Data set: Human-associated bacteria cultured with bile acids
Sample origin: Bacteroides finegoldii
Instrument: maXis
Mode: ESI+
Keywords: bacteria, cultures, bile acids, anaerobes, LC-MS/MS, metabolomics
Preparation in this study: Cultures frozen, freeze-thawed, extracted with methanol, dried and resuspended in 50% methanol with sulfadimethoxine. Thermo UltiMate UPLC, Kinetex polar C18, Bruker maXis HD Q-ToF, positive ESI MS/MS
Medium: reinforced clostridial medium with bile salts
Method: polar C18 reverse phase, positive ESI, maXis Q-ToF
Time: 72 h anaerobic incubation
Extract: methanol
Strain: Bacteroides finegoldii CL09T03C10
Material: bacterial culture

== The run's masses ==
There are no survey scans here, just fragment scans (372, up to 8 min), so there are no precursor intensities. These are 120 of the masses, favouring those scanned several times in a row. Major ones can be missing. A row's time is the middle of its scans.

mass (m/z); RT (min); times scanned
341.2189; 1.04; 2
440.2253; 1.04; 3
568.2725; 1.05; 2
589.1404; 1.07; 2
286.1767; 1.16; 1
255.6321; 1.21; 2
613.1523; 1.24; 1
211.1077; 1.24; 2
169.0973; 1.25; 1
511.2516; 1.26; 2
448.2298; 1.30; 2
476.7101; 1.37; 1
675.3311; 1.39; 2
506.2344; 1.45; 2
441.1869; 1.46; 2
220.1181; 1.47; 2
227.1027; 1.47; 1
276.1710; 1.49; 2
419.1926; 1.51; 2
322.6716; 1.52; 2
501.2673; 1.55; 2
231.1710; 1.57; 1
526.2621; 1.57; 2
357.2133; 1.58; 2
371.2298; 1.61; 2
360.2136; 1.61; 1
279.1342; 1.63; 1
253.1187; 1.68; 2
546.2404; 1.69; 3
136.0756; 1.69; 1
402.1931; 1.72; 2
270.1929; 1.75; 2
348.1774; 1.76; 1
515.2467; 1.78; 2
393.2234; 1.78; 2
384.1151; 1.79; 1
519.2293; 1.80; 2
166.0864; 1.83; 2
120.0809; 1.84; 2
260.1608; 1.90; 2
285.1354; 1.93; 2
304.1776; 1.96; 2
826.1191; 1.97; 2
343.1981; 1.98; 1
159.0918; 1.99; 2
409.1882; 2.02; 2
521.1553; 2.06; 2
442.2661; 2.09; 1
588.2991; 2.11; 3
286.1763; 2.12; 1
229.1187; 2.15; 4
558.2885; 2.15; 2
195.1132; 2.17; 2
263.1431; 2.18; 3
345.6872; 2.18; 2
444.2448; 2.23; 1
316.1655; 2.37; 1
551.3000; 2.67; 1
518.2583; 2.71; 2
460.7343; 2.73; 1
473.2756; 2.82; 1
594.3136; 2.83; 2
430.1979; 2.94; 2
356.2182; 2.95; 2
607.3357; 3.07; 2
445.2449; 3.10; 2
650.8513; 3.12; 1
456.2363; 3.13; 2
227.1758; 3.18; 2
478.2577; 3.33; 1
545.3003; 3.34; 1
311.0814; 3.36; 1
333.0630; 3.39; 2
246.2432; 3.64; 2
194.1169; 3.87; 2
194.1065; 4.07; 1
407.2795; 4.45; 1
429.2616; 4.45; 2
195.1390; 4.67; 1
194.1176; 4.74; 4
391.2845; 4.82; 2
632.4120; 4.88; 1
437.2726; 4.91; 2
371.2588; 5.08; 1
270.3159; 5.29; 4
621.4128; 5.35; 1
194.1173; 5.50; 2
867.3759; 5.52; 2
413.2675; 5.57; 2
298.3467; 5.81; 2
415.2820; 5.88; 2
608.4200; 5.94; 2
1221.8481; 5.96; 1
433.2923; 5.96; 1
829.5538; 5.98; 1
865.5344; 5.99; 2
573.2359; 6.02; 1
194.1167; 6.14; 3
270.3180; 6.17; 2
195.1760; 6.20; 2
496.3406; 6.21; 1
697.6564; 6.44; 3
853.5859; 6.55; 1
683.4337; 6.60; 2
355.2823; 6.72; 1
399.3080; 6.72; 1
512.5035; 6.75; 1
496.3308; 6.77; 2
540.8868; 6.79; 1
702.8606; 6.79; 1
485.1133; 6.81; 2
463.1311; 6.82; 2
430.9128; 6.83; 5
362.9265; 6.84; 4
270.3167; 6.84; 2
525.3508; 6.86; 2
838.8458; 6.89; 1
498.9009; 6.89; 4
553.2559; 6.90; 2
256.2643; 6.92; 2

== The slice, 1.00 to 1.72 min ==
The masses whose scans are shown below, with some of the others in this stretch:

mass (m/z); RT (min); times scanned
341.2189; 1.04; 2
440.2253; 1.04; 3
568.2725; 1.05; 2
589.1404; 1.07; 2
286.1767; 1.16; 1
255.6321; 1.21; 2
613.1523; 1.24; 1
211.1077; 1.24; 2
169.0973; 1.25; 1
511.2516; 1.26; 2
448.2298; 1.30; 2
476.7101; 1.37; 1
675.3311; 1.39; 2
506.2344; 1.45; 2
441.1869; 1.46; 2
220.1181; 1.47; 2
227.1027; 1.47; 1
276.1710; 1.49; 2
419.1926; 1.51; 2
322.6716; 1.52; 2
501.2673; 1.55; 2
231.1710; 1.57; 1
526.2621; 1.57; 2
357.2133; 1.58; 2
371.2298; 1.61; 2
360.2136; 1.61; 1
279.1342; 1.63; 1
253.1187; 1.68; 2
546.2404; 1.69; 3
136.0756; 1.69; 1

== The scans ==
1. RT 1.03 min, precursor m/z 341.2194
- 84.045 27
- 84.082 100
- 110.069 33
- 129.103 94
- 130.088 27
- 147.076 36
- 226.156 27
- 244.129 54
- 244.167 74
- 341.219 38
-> [M+H]+ of C16H28N4O4; a weak lead is prolylprolyllysine, NCCCCC(NC(=O)C1CCCN1C(=O)C1CCCN1)C(=O)O or something close to it. This scan alone may not settle the call.
Candidates for C16H28N4O4 [M+H]+, with the chance of each:
- prolylprolyllysine, NCCCCC(NC(=O)C1CCCN1C(=O)C1CCCN1)C(=O)O 0.32
- other 0.68
Fragment ions:
- 84.045 = C4H6NO+
- 84.082 = C5H10N+
- 129.103 = C6H13N2O+
- 147.076 = C5H11N2O3+
- 226.156 = C11H20N3O2+
- 244.129 = C10H18N3O4+
- 341.219 = C16H29N4O4+ precursor

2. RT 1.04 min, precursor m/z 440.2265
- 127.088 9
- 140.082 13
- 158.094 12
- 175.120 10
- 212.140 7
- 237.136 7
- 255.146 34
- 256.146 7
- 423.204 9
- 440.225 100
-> Ion C18H30N7O6+, likely [M+H]+ of C18H29N7O6; structure open. Likely class: Polypeptides.
Candidates for C18H29N7O6 [M+H]+, with the chance of each:
- N=C(N)NCCCC(NC(=O)C1CCCN1C(=O)CNC(=O)C1CCC(=O)N1)C(=O)O (in silico) 0.16
- other 0.84
Fragment ions:
- 127.088 = C6H11N2O+
- 140.082 = C6H10N3O+
- 212.140 = C10H18N3O2+
- 237.136 = C13H19NO3+•
- 255.146 = C11H19N4O3+
- 440.225 = C18H30N7O6+ precursor

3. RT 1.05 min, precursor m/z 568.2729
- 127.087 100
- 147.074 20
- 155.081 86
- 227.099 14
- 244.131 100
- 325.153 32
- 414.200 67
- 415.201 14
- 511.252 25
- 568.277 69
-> By mass alone: 127.087 C6H11N2O+.

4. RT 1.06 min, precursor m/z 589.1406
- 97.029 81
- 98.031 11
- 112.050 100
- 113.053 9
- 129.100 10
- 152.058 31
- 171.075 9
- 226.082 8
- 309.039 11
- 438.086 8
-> [M+H]+ of C19H25N8O12P; a weak lead is Nc1ccn(C2OC(COP(=O)(O)OC3C(CO)OC(n4cnc5c(=O)[nH]c(N)nc54)C3O)C(O)C2O)c(=O)n1 or something close to it.
Candidates for C19H25N8O12P [M+H]+, with the chance of each:
- Nc1ccn(C2OC(COP(=O)(O)OC3C(CO)OC(n4cnc5c(=O)[nH]c(N)nc54)C3O)C(O)C2O)c(=O)n1 0.16
- Nc1ccn(C2OC(CO)C(OP(=O)(O)OCC3OC(n4cnc5c(=O)[nH]c(N)nc54)C(O)C3O)C2O)c(=O)n1 0.06
- N=c1ccn(C2OC(CO)C(O)C2OP(=O)(O)OCC2OC(n3cnc4c(O)nc(=N)[nH]c43)C(O)C2O)c(O)n1 0.03
- other 0.75
Fragment ions:
- 97.029 = C5H5O2+
- 112.050 = C4H6N3O+

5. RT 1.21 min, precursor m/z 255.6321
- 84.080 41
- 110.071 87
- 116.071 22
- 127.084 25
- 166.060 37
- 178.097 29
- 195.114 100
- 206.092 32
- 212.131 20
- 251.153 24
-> No confident match or formula.

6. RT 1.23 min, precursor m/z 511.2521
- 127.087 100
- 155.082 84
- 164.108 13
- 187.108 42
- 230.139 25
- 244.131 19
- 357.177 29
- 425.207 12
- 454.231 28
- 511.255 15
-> [M+H]+ of C22H34N6O8; a weak lead is CC(NC(=O)C1CCCN1C(=O)CNC(=O)C1CC(O)CN1C(=O)C1CCCN1C(=O)CN)C(=O)O or something close to it.
Fragment ions:
- 127.087 = C6H11N2O+
- 155.082 = C7H11N2O2+
- 164.108 = C10H14NO+
- 187.108 = C8H15N2O3+
- 357.177 = C15H25N4O6+
- 454.231 = C20H32N5O7+
- 511.255 = C22H35N6O8+ precursor

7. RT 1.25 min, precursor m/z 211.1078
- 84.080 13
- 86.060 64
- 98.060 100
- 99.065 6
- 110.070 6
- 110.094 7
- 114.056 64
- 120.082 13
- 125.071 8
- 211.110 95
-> Tentative formulas, best first: C10H15N2O3+ 0.56. If right, neutral C10H14N2O3, [M+H]+. Under C10H15N2O3+: assigned ions: 125.071 C6H9N2O+, 114.056 C5H8NO2+, 98.060 C5H8NO+, 86.060 C4H8NO+, 84.080 C5H10N+.

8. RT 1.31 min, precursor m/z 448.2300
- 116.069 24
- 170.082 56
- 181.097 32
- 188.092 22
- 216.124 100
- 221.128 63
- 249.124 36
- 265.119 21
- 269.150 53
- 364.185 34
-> Ion C19H34N3O9+, likely [M+H]+ of C19H33N3O9; structure open.
Candidates for C19H33N3O9 [M+H]+, with the chance of each:
- CC(NC(=O)C(NCC(=O)C(O)C(O)C(O)CO)C(C)C)C(=O)N1CCCC1C(=O)O (in silico) 0.18
- other 0.82
Fragment ions:
- 170.082 = C8H12NO3+
- 181.097 = C9H13N2O2+
- 188.092 = C8H14NO4+
- 216.124 = C10H18NO4+
- 221.128 = C12H17N2O2+
- 269.150 = C13H21N2O4+

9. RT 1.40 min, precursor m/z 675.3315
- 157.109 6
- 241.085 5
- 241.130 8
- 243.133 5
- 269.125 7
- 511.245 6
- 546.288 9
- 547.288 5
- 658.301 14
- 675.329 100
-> Ion C27H47N8O12+, likely [M+H]+ of C27H46N8O12; structure open.
Candidates for C27H46N8O12 [M+H]+, with the chance of each:
- CC(C)CC(NC(=O)C(CCC(=O)O)NC(=O)C(N)CCCN=C(N)N)C(=O)NC(CCC(=O)O)C(=O)NC(CCC(=O)O)C(=O)O 0.16
- CCC(C)C(NC(=O)C(CCC(=O)O)NC(=O)C(N)CCCNC(=N)N)C(=O)NC(CCC(=O)O)C(=O)NC(CCC(=O)O)C(=O)O (in silico) 0.05
- other 0.79
Fragment ions:
- 157.109 = C6H13N4O+
- 241.130 = C10H17N4O3+
- 511.245 = C17H35N8O10+
- 546.288 = C22H40N7O9+
- 658.301 = C27H44N7O12+
- 675.329 = C27H47N8O12+ precursor

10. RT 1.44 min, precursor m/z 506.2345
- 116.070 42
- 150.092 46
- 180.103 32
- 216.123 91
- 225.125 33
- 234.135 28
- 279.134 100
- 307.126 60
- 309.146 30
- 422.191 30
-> Ion C21H36N3O11+, likely [M+H]+ of C21H35N3O11; structure open.
Candidates for C21H35N3O11 [M+H]+, with the chance of each:
- CC(C)C(NCC(=O)C(O)C(O)C(O)CO)C(=O)NC(CCC(=O)O)C(=O)N1CCCC1C(=O)O (in silico) 0.13
- other 0.87
Fragment ions:
- 116.070 = C5H10NO2+
- 150.092 = C9H12NO+
- 180.103 = C10H14NO2+
- 216.123 = C10H18NO4+
- 225.125 = C14H15N3+•
- 234.135 = C10H20NO5+
- 279.134 = C14H19N2O4+
- 309.146 = C15H21N2O5+
- 422.191 = C20H28N3O7+

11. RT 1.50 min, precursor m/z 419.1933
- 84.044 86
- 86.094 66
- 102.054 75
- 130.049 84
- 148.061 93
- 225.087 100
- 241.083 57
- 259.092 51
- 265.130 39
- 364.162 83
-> Best ion formula, uncertain: C20H27N4O6+.
Fragment ions:
- 84.044 = C4H6NO+
- 102.054 = C4H8NO2+
- 130.049 = C5H8NO3+
- 148.061 = C5H10NO4+
- 225.087 = C10H13N2O4+
- 241.083 = C10H13N2O5+
- 259.092 = C10H15N2O6+
- 265.130 = C12H17N4O3+
- 364.162 = C18H24N2O6+•

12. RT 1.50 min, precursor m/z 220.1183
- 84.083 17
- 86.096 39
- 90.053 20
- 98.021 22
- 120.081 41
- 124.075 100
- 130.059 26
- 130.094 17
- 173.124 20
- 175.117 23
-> Ion formula C9H18NO5+; adduct and structure open.

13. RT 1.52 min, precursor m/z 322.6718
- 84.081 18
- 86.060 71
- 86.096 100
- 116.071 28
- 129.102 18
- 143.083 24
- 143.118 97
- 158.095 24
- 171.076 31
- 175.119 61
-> By mass alone: 116.071 C5H10NO2+, 86.096 C5H12N+, 86.060 C4H8NO+, 84.081 C5H10N+. Often a marker: 86.096 (leucine or isoleucine immonium), 84.081 (lysine or pipecolate immonium); isomers are possible.

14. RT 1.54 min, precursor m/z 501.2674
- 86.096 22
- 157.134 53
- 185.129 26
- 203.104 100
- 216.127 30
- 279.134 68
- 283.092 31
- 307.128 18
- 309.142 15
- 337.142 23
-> Ion C21H37N6O8+, likely [M+H]+ of C21H36N6O8; structure open.
Fragment ions:
- 86.096 = C5H12N+
- 157.134 = C8H17N2O+
- 185.129 = C9H17N2O2+
- 216.127 = C13H16N2O+•
- 279.134 = C14H19N2O4+
- 283.092 = C12H15N2O6+
- 307.128 = C15H19N2O5+
- 337.142 = C19H19N3O3+•

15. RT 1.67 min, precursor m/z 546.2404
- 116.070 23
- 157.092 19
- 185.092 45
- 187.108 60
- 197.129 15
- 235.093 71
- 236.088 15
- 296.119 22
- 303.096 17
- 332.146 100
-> Best ion formula, uncertain: C22H36N5O11+.
Fragment ions:
- 116.070 = C5H10NO2+
- 185.092 = C8H13N2O3+
- 187.108 = C8H15N2O3+
- 197.129 = C10H17N2O2+
- 235.093 = C8H15N2O6+
- 236.088 = C7H14N3O6+
- 303.096 = C12H17NO8+•

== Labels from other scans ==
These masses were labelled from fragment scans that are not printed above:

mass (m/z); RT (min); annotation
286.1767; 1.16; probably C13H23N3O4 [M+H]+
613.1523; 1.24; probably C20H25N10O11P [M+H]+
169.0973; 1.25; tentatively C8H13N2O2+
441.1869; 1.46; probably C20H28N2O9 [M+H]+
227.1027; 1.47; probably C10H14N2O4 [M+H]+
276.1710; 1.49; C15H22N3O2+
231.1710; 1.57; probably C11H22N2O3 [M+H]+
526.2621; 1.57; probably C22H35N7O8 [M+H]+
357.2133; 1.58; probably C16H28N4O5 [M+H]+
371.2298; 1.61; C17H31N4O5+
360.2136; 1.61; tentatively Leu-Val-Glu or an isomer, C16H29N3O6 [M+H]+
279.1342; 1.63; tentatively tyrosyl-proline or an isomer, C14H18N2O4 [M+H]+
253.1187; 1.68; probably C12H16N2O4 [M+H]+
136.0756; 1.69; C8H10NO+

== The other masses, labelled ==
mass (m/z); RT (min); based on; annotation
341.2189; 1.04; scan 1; tentatively prolylprolyllysine or an isomer, C16H28N4O4 [M+H]+
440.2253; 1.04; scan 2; probably C18H29N7O6 [M+H]+
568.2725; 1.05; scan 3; no label
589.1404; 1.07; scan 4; tentatively Nc1ccn(C2OC(COP(=O)(O)OC3C(CO)OC(n4cnc5c(=O)[nH]c(N)nc54)C3O)C(O)C2O)c(=O)n1 or an isomer, C19H25N8O12P [M+H]+
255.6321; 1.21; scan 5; no label
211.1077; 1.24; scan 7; no label
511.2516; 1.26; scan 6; tentatively CC(NC(=O)C1CCCN1C(=O)CNC(=O)C1CC(O)CN1C(=O)C1CCCN1C(=O)CN)C(=O)O or an isomer, C22H34N6O8 [M+H]+
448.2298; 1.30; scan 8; probably C19H33N3O9 [M+H]+
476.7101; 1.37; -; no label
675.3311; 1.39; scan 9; probably C27H46N8O12 [M+H]+
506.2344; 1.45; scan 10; probably C21H35N3O11 [M+H]+
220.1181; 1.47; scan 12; probably C9H18NO5+
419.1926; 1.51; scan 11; tentatively C20H27N4O6+
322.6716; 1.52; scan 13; no label
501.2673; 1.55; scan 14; probably C21H36N6O8 [M+H]+
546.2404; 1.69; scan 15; tentatively C22H36N5O11+